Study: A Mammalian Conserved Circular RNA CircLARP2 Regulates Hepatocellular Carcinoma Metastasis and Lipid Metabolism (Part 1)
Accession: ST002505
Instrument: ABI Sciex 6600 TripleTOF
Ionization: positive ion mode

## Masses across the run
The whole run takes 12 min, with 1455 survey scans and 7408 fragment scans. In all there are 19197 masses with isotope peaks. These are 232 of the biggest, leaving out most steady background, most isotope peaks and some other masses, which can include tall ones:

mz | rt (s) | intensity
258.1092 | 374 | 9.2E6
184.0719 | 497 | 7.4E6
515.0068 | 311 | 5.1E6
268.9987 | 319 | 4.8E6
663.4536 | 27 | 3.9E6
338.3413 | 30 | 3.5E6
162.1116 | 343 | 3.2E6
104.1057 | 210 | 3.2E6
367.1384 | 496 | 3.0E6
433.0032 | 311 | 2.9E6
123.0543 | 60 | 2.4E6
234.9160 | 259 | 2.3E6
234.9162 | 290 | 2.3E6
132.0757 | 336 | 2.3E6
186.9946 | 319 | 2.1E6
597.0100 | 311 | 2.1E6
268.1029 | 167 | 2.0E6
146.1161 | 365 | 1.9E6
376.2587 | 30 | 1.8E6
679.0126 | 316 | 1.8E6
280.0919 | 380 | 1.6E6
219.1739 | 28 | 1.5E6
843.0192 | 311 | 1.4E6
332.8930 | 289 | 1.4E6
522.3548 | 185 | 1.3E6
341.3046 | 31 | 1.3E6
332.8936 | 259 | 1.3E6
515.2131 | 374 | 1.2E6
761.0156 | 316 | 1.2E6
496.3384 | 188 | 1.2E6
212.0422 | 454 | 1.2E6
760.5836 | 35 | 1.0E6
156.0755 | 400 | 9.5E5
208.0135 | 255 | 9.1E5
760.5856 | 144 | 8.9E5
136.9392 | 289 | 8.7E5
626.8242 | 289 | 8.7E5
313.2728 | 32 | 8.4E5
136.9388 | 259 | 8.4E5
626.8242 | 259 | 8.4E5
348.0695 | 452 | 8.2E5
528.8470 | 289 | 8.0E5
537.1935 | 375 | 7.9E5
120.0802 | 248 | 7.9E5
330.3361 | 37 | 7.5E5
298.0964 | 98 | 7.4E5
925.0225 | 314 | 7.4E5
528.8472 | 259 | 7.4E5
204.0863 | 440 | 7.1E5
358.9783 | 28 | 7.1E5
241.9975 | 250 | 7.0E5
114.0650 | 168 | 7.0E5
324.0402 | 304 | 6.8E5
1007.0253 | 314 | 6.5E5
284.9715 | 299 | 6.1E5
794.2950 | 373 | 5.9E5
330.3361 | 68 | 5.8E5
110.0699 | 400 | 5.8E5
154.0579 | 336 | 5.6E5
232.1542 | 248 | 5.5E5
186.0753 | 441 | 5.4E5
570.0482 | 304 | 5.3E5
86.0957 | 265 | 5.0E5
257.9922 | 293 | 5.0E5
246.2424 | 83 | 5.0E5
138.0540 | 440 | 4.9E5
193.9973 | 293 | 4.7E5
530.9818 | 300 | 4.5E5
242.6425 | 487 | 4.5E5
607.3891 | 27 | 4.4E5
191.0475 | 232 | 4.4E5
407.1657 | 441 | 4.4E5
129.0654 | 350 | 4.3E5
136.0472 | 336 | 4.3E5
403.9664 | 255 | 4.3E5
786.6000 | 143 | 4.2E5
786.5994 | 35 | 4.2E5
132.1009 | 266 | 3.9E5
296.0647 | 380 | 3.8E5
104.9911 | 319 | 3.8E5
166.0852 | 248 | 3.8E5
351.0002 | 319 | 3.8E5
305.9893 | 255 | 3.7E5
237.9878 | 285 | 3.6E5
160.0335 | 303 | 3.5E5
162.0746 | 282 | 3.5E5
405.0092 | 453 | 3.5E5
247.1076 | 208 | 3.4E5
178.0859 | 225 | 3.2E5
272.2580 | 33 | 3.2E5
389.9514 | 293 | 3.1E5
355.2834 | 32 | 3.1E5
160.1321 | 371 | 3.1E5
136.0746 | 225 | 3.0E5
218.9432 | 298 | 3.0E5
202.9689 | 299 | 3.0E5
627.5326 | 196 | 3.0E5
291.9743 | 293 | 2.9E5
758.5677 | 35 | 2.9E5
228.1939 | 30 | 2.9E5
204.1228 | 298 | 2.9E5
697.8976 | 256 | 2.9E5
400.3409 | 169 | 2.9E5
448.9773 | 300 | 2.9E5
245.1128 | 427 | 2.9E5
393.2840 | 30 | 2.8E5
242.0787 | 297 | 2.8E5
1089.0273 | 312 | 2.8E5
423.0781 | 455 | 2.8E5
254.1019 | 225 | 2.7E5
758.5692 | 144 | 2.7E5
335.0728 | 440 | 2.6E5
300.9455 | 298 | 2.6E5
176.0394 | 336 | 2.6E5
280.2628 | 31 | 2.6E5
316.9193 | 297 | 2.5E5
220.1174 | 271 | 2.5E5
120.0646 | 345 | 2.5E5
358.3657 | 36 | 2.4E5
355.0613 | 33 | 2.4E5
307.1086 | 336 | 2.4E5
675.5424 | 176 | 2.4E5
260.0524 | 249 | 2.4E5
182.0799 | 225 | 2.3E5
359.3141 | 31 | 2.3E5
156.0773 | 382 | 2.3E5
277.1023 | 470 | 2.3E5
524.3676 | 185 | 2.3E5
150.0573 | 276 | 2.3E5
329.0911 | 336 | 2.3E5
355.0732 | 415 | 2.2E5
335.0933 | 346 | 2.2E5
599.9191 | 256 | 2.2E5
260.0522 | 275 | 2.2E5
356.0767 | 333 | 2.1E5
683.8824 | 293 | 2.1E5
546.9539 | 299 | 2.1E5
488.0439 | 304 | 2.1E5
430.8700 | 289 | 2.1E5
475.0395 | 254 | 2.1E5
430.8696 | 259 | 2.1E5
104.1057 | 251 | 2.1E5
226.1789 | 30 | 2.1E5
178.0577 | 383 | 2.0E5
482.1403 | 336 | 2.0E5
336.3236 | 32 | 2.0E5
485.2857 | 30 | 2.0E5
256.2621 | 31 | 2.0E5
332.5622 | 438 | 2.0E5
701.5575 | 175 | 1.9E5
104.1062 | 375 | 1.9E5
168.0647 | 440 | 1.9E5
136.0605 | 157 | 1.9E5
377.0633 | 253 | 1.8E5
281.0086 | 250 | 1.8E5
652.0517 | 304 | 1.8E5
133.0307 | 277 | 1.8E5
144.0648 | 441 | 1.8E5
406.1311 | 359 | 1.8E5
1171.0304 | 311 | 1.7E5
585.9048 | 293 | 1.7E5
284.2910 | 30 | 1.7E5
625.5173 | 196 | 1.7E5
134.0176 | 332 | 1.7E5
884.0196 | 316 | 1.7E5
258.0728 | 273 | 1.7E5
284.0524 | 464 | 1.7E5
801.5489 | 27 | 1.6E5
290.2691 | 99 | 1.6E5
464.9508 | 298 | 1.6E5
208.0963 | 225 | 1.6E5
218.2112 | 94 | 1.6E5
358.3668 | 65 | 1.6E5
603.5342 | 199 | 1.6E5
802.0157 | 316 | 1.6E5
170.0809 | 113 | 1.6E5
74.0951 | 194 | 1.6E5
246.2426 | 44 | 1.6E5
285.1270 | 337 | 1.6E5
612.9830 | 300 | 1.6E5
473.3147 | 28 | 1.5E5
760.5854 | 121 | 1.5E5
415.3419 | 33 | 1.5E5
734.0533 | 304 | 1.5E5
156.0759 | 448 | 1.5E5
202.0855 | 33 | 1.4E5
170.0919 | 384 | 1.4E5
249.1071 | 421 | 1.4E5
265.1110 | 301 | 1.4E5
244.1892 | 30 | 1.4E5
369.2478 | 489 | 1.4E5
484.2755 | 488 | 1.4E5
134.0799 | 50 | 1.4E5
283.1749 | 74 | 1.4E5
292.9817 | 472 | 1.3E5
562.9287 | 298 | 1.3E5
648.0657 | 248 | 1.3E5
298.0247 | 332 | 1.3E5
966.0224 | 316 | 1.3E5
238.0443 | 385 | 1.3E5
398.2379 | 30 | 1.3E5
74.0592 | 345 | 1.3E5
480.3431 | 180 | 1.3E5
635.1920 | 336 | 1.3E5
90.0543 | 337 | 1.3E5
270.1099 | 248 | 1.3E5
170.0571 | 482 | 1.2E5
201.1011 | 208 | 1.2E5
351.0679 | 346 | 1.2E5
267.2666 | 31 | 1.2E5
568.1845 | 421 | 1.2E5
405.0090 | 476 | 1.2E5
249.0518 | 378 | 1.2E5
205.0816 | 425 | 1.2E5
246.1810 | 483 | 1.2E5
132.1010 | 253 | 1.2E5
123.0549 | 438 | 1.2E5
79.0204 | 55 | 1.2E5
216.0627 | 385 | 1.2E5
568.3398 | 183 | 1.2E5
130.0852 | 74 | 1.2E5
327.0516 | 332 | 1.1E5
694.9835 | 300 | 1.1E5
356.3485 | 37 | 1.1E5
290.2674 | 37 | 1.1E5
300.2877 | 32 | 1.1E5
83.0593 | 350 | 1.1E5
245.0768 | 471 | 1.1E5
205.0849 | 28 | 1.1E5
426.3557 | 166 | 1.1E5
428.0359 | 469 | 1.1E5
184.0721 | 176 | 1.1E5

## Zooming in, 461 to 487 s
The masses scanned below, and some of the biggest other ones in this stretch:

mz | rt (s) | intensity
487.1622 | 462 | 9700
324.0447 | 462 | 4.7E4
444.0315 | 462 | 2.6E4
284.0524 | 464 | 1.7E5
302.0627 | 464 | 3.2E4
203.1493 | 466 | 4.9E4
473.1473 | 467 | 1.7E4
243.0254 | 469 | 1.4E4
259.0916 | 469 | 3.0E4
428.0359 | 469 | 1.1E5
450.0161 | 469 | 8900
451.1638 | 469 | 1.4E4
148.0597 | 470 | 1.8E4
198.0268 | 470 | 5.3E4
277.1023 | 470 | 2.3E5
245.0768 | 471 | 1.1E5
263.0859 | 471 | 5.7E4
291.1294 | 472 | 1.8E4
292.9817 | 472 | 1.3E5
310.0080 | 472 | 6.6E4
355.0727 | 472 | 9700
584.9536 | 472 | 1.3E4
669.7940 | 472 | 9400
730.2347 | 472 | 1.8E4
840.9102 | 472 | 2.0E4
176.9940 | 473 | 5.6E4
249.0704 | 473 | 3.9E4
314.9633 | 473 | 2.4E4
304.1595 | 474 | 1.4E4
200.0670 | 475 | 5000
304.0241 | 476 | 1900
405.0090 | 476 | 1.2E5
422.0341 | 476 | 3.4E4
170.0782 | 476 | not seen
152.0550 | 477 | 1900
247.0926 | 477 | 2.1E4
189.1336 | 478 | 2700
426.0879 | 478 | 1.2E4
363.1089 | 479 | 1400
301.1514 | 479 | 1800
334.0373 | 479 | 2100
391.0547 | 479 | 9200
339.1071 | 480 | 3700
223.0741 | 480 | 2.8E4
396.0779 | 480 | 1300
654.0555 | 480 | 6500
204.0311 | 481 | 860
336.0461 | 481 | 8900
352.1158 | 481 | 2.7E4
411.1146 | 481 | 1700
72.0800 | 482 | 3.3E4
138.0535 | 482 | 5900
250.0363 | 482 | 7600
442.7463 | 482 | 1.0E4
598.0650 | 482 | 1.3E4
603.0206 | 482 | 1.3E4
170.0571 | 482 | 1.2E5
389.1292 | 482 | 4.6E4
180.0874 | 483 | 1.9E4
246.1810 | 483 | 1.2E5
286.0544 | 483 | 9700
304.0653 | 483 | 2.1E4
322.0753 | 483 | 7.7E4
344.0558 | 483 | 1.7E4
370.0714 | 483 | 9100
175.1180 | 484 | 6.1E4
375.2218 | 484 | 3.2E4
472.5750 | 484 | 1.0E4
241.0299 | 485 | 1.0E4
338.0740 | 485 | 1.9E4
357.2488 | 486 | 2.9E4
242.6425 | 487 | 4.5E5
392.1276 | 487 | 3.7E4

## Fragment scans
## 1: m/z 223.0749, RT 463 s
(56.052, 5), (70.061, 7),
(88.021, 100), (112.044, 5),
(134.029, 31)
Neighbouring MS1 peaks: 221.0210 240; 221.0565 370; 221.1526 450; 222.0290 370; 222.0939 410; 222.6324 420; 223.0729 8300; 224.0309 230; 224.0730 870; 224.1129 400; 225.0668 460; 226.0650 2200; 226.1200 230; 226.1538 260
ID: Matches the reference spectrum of Cystathionine. Formula C7H14N2O4S, ion [M+H]+, structure NC(CCSCC(N)C(=O)O)C(=O)O.
Annotated peaks: 88.021 = C3H6NS+ loss of C4H9NO4

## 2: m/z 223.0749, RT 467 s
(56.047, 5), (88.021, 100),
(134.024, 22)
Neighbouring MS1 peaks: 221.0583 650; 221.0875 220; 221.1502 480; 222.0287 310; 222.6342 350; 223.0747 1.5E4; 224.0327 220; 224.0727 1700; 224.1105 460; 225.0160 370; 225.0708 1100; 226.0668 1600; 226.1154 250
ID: Level 2: Cystathionine | C7H14N2O4S | [M+H]+ | NC(CCSCC(N)C(=O)O)C(=O)O.
Annotated peaks: 88.021 = C3H6NS+ loss of C4H9NO4

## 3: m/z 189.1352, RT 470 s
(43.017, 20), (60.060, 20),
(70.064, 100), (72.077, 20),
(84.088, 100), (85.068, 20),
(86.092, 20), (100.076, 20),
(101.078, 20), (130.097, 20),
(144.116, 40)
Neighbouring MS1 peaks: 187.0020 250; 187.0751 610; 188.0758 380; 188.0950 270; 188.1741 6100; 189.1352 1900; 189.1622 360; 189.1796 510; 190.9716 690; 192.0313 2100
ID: Composition C7H17N4O2+; not identified further. A better scan would help confirm this. Some main peaks are unassigned, so the spectrum may be mixed.

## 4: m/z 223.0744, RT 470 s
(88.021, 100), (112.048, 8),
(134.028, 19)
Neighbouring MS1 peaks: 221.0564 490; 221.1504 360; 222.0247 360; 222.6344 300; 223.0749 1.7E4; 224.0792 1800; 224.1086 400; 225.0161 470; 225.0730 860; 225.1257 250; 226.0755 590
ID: Likely Cystathionine, NC(CCSCC(N)C(=O)O)C(=O)O (C7H14N2O4S, [M+H]+).
Annotated peaks: 88.021 = C3H6NS+ loss of C4H9NO4 | 134.028 = C4H8NO2S+ loss of C3H7NO2
Chance of each structure for C7H14N2O4S [M+H]+: Cystathionine, NC(CCSCC(N)C(=O)O)C(=O)O, p=87% | other, p=13%

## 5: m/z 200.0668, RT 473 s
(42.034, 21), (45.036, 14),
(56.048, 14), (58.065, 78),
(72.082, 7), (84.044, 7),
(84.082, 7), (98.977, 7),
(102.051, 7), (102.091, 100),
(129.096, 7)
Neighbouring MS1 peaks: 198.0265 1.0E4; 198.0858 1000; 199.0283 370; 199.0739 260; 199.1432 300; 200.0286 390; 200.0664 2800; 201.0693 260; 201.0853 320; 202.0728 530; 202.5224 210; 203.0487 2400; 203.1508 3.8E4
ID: Likely formula C5H14NO5P ([M+H]+, ion C5H15NO5P+).
Annotated peaks: 42.034 = C2H4N+ | 58.065 = C3H8N+ loss of C2H7O5P | 84.044 = C4H6NO+ | 84.082 = C5H10N+ | 102.091 = C5H12NO+ loss of H3PO4
Chance of each structure for C5H14NO5P [M+H]+: 2-[2-hydroxyethyl(methyl)amino]ethyl dihydrogen phosphate, CN(CCO)CCOP(=O)(O)O (in silico), p=22% | other, p=78%

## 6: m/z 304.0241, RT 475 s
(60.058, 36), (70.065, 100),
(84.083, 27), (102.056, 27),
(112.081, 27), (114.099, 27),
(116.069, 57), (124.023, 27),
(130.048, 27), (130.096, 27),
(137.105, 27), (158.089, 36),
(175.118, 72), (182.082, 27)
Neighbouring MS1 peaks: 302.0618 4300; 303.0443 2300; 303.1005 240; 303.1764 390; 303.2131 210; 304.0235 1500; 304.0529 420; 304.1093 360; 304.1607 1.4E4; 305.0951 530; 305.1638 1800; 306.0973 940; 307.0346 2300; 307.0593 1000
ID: Small ions: 102.056 C4H8NO2+, 70.065 C4H8N+. The spectrum may be mixed.

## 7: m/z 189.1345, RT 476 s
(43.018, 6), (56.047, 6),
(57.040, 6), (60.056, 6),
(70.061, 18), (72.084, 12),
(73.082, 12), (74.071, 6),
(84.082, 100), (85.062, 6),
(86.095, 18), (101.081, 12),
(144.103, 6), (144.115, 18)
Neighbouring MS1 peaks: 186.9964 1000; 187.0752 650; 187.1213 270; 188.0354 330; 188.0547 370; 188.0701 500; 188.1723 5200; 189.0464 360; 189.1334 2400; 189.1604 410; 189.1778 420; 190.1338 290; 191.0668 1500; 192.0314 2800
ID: Composition C7H17N4O2+; not identified further.
Annotated peaks: 43.018 = C2H3O+ loss of C5H14N4O | 84.082 = C5H10N+ loss of C2H7N3O2

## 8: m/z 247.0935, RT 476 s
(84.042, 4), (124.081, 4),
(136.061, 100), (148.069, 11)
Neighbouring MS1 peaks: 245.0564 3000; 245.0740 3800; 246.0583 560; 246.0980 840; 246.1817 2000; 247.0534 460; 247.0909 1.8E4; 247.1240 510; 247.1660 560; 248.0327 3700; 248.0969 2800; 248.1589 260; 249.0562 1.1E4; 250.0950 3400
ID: Composition C10H11N6O2+; not identified further.
Annotated peaks: 136.061 = C5H6N5+ loss of C5H5NO2
Chance of each structure for C10H10N6O2 [M+H]+: Nc1ncnc2c1ncn2C1CCC(=O)NC1=O (in silico), p=9% | O=C1CCC(C(=O)Nc2ncnc3nc[nH]c23)N1 (in silico), p=6% | other, p=85%

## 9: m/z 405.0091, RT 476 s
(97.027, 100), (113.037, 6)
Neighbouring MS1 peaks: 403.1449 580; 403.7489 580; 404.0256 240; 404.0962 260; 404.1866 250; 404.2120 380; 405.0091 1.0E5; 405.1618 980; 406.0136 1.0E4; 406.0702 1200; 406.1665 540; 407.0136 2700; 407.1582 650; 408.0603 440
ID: Uridine 5'-diphosphate, O=c1ccn(C2OC(COP(=O)(O)OP(=O)(O)O)C(O)C2O)c(=O)[nH]1 or a close isomer (C9H14N2O12P2, [M+H]+).
Annotated peaks: 97.027 = C5H5O2+ | 113.037 = C2H10O3P+

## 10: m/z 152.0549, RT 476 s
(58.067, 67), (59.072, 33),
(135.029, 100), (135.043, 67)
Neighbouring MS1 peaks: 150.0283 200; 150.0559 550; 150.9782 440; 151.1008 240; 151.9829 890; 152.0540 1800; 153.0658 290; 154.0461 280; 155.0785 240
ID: Best ion formula, uncertain: C4H10NO5+.
Annotated peaks: 135.029 = C4H7O5+ loss of NH3
Chance of each structure for C4H6O5 [M+NH4]+: Dimethyl dicarbonate, COC(=O)OC(=O)OC, p=26% | other, p=74%

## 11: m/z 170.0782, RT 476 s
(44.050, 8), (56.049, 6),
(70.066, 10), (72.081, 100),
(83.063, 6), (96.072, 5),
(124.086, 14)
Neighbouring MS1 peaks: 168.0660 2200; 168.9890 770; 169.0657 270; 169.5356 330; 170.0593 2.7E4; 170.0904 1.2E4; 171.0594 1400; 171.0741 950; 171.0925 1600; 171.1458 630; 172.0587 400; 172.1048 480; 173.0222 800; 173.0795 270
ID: Small ions: 72.081 C4H10N+, 70.066 C4H8N+, 56.049 C3H6N+, 44.050 C2H6N+.

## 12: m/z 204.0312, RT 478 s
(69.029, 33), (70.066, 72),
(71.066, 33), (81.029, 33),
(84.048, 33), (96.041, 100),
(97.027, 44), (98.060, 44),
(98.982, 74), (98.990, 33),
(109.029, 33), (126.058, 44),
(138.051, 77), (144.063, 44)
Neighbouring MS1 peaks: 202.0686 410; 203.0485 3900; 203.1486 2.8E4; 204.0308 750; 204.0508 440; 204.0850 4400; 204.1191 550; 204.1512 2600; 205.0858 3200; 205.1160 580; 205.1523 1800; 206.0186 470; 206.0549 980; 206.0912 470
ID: Small ions: 70.066 C4H8N+. The spectrum may be mixed.

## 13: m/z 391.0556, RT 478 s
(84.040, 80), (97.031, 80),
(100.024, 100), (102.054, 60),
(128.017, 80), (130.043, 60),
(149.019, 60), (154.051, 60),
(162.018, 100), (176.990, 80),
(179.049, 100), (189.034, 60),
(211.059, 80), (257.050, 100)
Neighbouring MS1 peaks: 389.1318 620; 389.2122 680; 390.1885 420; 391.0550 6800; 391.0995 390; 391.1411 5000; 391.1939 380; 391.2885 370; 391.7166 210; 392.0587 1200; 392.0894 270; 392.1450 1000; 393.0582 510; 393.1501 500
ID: Small ions: 102.054 C4H8NO2+.

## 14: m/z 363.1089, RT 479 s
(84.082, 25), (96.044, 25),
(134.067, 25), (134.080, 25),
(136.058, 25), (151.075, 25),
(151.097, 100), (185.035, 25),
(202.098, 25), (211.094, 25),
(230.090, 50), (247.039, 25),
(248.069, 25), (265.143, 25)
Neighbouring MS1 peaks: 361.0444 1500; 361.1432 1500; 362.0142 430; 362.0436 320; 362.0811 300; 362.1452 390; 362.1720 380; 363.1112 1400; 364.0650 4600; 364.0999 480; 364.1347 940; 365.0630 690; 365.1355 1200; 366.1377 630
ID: Tentative formulas, best first: C19H15N4O4+, score 0.09. Small ions: 134.080 C5H12NO3+, 84.082 C5H10N+.

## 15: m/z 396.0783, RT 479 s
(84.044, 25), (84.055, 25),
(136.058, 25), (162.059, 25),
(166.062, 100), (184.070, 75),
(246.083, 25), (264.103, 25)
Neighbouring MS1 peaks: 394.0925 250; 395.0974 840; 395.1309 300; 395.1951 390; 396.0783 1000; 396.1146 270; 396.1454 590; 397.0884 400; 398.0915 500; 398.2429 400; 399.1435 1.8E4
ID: Small ions: 84.044 C4H6NO+. The spectrum may be mixed.

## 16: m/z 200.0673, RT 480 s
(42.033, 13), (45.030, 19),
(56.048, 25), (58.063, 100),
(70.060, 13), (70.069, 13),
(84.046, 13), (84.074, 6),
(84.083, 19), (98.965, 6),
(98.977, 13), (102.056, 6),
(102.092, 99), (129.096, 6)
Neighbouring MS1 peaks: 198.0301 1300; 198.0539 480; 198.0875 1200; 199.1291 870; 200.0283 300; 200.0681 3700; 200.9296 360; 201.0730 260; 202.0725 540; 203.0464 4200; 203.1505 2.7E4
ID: Small ions: 102.056 C4H8NO2+, 84.046 C4H6NO+, 42.033 C2H4N+.

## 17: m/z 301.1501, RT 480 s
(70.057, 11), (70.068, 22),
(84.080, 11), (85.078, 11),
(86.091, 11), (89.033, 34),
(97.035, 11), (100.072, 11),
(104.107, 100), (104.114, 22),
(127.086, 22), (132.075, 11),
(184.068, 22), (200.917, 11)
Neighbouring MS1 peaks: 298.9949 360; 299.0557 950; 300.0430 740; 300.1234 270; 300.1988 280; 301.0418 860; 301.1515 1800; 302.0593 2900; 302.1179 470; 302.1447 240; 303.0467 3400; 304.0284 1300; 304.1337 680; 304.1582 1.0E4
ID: Likely formula C12H20N4O5 ([M+H]+, ion C12H21N4O5+). This spectrum alone may not be enough to confirm it.
Annotated peaks: 84.080 = C5H10N+ | 89.033 = C2H5N2O2+ | 104.107 = C5H14NO+ loss of C7H7N3O4 | 127.086 = C6H11N2O+ loss of C6H10N2O4
Chance of each structure for C12H20N4O5 [M+H]+: CC(NC(=O)C1CCCN1C(=O)CN)C(=O)NCC(=O)O (in silico), p=10% | other, p=90%

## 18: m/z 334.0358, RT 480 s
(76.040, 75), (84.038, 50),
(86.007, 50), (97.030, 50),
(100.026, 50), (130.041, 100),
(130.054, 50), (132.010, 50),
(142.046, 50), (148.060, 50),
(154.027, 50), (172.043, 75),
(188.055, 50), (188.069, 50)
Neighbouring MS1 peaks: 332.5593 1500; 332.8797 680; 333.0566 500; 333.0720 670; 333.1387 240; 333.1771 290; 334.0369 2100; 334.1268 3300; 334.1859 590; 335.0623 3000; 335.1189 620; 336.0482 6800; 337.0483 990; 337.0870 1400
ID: Small ions: 76.040 C2H6NO2+. The spectrum may be mixed.

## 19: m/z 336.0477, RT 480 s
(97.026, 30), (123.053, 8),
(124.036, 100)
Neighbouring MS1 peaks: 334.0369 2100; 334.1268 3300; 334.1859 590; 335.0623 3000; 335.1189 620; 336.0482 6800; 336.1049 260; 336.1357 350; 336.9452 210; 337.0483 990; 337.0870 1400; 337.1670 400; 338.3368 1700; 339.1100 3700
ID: Composition C11H15NO9P+; not identified further. Class: Pyrimidine nucleotides.

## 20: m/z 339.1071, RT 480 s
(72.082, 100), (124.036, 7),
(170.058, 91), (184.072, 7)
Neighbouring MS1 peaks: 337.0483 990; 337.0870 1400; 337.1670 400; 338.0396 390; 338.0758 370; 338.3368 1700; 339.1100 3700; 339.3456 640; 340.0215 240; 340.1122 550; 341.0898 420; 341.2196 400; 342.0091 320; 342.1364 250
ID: Likely Demanyl phosphate, CN(C)CCOP(=O)(O)O (C4H12NO4P, [2M+H]+). Another ion of the same compound would help confirm this.
Annotated peaks: 72.082 = C4H10N+ from *CCN(C)C | 170.058 = C4H13NO4P+ loss of C4H12NO4P | 184.072 = C5H15NO4P+ loss of C3H10NO4P

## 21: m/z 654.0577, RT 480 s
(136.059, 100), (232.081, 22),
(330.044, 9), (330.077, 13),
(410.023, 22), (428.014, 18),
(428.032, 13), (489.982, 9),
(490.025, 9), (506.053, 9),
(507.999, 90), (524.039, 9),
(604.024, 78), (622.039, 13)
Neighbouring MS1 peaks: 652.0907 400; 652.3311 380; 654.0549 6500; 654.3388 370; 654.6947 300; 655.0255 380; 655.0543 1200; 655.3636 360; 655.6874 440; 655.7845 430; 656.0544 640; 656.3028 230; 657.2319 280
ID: Likely formula C16H26N5O17P3 ([M+H]+, ion C16H27N5O17P3+). Class: Purine nucleotides.
Annotated peaks: 136.059 = C4H10NO4+ | 604.024 = C15H21N5O15P3+
Chance of each structure for C16H26N5O17P3 [M+H]+: COC1OC(COP(=O)(O)OP(=O)(O)OCC2OC(n3cnc4c(N)ncnc43)C(OP(=O)(O)O)C2O)C(O)C1O (in silico), p=9% | CC1OC(OP(=O)(O)OP(=O)(O)OCC2OC(n3cnc4c(N)ncnc43)C(O)C2OP(=O)(O)O)C(O)C(O)C1O (in silico), p=5% | CC1OC(OP(=O)(O)OP(=O)(O)OCC2OC(n3cnc4c(N)ncnc43)C(OP(=O)(O)O)C2O)C(O)C(O)C1O (in silico), p=5% | other, p=81%

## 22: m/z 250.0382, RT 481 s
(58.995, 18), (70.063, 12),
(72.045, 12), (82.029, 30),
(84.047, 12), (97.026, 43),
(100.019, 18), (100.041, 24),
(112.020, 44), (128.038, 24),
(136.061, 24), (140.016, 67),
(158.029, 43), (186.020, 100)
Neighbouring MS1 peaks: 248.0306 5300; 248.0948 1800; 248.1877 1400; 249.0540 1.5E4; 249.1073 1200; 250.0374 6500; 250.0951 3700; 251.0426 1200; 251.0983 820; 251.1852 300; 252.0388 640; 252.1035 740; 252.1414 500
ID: Likely formula C8H11NO6S ([M+H]+, ion C8H12NO6S+). A better scan would help confirm this.
Annotated peaks: 58.995 = C2H3S+ loss of C6H9NO6 | 72.045 = C3H6NO+ loss of C5H6O5S | 82.029 = C4H4NO+ loss of C4H8O5S | 112.020 = C5H6NS+ loss of C3H6O6 | 136.061 = C4H10NO4+ loss of C4H2O2S | 140.016 = C6H6NOS+ loss of C2H6O5 | 186.020 = C7H8NO3S+ loss of CH2O2 + H2O

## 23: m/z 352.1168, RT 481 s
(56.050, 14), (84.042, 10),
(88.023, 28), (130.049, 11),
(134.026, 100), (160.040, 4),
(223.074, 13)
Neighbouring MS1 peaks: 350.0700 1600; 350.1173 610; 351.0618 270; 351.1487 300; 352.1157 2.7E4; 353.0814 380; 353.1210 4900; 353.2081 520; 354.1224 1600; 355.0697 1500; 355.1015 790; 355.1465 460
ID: Likely formula C12H21N3O7S ([M+H]+, ion C12H22N3O7S+).
Annotated peaks: 56.050 = C3H6N+ | 130.049 = C5H8NO3+ | 134.026 = C4H8NO2S+ | 160.040 = C9H6NO2+ | 223.074 = C7H15N2O4S+ loss of C5H7NO3
Chance of each structure for C12H21N3O7S [M+H]+: NC(CCC(=O)NC(CCSCC(N)C(=O)O)C(=O)O)C(=O)O (in silico), p=9% | NC(CCSCC(NC(=O)CCC(N)C(=O)O)C(=O)O)C(=O)O (in silico), p=5% | other, p=86%

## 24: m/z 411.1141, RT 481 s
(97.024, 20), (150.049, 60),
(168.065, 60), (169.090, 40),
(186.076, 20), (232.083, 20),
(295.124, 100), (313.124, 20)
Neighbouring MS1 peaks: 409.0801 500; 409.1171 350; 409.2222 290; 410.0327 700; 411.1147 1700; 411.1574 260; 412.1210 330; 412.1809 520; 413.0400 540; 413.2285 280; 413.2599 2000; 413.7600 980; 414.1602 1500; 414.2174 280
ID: Best ion formula, uncertain: C12H25N2NaO10P+. Another ion of the same compound would help confirm this.

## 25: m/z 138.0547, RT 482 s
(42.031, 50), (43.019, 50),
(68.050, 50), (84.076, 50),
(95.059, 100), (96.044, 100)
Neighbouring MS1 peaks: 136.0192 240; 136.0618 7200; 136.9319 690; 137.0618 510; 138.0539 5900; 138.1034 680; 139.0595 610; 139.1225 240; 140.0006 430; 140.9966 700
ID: Best ion formula, uncertain: C7H8NO2+. Possibly formed in the source.

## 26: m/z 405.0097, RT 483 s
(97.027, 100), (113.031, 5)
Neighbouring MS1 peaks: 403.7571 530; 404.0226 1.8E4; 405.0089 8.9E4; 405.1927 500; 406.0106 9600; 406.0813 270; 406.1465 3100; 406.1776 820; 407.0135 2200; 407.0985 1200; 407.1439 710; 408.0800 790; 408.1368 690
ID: Uridine 5'-diphosphate, O=c1ccn(C2OC(COP(=O)(O)OP(=O)(O)O)C(O)C2O)c(=O)[nH]1 or a close isomer (C9H14N2O12P2, [M+H]+).
Annotated peaks: 97.027 = C5H5O2+

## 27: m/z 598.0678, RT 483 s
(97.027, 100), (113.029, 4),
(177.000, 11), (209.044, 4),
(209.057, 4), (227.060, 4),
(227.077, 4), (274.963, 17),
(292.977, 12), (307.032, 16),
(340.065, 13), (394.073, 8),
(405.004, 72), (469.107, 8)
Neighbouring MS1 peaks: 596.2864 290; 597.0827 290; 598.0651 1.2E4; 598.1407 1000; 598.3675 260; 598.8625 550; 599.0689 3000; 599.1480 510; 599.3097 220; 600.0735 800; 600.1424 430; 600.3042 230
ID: Best ion formula, uncertain: C15H26N3O18P2+. Another ion of the same compound would help confirm this.

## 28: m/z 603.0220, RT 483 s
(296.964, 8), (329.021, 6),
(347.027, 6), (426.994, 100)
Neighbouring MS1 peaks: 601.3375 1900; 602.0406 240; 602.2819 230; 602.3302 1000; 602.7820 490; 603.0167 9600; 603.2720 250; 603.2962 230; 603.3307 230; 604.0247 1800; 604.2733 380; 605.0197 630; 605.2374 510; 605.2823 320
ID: Tentatively Uridine 5'-diphosphoglucuronic acid, O=C(O)C1OC(OP(=O)(O)OP(=O)(O)OCC2OC(n3ccc(=O)[nH]c3=O)C(O)C2O)C(O)C(O)C1O or a related isomer (C15H22N2O18P2, [M+Na]+). Another ion of the same compound would help confirm this.

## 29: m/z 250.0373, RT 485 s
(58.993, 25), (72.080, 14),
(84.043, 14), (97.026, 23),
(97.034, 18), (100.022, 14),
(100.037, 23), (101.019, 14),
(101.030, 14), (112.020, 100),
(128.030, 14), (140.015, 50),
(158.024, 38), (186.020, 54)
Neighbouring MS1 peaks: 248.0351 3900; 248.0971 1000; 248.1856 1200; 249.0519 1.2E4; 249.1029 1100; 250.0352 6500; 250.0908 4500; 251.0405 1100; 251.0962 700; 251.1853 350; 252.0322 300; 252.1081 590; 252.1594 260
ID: Likely formula C8H11NO6S ([M+H]+, ion C8H12NO6S+). Class: Carboxylic acids and derivatives. A better scan would help confirm this.
Annotated peaks: 72.080 = C4H10N+ loss of C4H2O6S | 84.043 = C4H6NO+ loss of C4H6O5S | 100.022 = C4H6NS+ loss of C4H6O6 | 112.020 = C5H6NS+ loss of C3H6O6 | 140.015 = C6H6NOS+ loss of C2H6O5 | 186.020 = C7H8NO3S+ loss of CH2O2 + H2O

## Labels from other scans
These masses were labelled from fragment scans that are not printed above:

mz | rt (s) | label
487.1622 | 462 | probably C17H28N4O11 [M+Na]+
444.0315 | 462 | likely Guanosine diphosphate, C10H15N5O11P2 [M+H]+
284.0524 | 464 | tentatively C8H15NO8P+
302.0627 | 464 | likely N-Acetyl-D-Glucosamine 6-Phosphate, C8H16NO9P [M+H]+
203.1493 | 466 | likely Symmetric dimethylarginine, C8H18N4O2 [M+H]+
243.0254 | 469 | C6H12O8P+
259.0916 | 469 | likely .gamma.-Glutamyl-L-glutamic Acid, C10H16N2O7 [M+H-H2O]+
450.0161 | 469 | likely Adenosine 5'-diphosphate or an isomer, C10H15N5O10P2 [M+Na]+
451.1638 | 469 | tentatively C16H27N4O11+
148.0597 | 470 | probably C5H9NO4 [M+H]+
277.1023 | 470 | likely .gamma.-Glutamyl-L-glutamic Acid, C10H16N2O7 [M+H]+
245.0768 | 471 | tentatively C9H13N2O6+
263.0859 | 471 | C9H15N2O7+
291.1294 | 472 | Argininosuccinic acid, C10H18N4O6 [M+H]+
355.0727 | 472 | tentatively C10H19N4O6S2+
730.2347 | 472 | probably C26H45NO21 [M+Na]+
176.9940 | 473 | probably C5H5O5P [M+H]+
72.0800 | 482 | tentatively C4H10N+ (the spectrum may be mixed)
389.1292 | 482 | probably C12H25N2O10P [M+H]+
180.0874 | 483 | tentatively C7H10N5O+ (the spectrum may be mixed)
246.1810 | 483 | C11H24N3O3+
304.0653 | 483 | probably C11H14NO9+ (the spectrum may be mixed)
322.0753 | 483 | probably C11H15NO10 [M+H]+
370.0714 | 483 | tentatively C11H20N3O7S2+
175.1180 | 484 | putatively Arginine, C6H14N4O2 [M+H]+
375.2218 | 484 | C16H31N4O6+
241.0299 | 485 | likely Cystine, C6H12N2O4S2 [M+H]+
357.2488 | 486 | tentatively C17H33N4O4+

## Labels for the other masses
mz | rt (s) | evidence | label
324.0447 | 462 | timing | probably [M+Na]+ of the molecule that gives 302.0627 (likely N-Acetyl-D-Glucosamine 6-Phosphate)
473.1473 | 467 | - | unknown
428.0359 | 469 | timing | probably [M+H]+ of the molecule that gives 450.0161 (likely Adenosine 5'-diphosphate or an isomer)
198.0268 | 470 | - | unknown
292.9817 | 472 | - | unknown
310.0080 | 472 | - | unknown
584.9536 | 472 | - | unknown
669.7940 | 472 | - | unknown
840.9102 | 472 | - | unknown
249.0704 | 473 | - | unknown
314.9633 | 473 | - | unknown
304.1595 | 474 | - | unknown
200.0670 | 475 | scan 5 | probably C5H14NO5P [M+H]+
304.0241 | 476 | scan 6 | unknown
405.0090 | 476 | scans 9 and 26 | Uridine 5'-diphosphate or an isomer, C9H14N2O12P2 [M+H]+
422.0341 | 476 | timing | probably [M+NH4]+ of the molecule that gives 405.0090 (Uridine 5'-diphosphate or an isomer)
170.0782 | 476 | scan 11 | unknown
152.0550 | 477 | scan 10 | tentatively C4H10NO5+
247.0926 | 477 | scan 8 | C10H11N6O2+
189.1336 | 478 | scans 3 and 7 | probably C7H17N4O2+ (the spectrum may be mixed)
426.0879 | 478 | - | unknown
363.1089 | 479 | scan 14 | unknown
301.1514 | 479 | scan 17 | probably C12H20N4O5 [M+H]+
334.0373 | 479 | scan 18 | unknown
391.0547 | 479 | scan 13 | unknown
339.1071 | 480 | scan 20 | likely Demanyl phosphate, C4H12NO4P [2M+H]+
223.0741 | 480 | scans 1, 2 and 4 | putatively Cystathionine, C7H14N2O4S [M+H]+
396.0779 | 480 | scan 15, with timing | probably [M+2Na-H]+ of the molecule that gives 352.1158 (C12H21N3O7S)
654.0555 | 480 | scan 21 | probably C16H26N5O17P3 [M+H]+
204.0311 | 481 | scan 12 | unknown
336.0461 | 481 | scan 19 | C11H15NO9P+
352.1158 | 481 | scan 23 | probably C12H21N3O7S [M+H]+
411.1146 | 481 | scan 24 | tentatively C12H25N2NaO10P+
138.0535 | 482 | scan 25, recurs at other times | tentatively C7H8NO2+ (perhaps background, or a peak's tail)
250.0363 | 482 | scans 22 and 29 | probably C8H11NO6S [M+H]+
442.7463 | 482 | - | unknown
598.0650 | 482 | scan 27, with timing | probably [M+NH4]+ of the molecule that gives 603.0206 (tentatively Uridine 5'-diphosphoglucuronic acid or an isomer)
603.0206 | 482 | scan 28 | tentatively Uridine 5'-diphosphoglucuronic acid or an isomer, C15H22N2O18P2 [M+Na]+
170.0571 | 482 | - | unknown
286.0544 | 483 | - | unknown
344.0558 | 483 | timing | probably [M+Na]+ of the molecule that gives 322.0753 (C11H15NO10)
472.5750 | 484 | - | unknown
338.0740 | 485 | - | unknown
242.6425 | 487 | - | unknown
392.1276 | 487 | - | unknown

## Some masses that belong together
- At 464 s, 2 masses probably come from one molecule, likely N-Acetyl-D-Glucosamine 6-Phosphate (C8H16NO9P): 302.0627 [M+H]+ and 324.0447 [M+Na]+.
- At 469 s, 2 masses probably come from one molecule, likely Adenosine 5'-diphosphate or an isomer (C10H15N5O10P2): 450.0161 [M+Na]+ and 428.0359 [M+H]+.
- At 476 s, 2 masses probably come from one molecule, Uridine 5'-diphosphate or an isomer (C9H14N2O12P2): 405.0090 [M+H]+ and 422.0341 [M+NH4]+.
- At 481 s, 2 masses probably come from one molecule, C12H21N3O7S: 352.1158 [M+H]+ and 396.0779 [M+2Na-H]+.
- At 482 s, 2 masses probably come from one molecule, tentatively Uridine 5'-diphosphoglucuronic acid or an isomer (C15H22N2O18P2): 603.0206 [M+Na]+ and 598.0650 [M+NH4]+.
- At 483 s, 2 masses probably come from one molecule, C11H15NO10: 322.0753 [M+H]+ and 344.0558 [M+Na]+.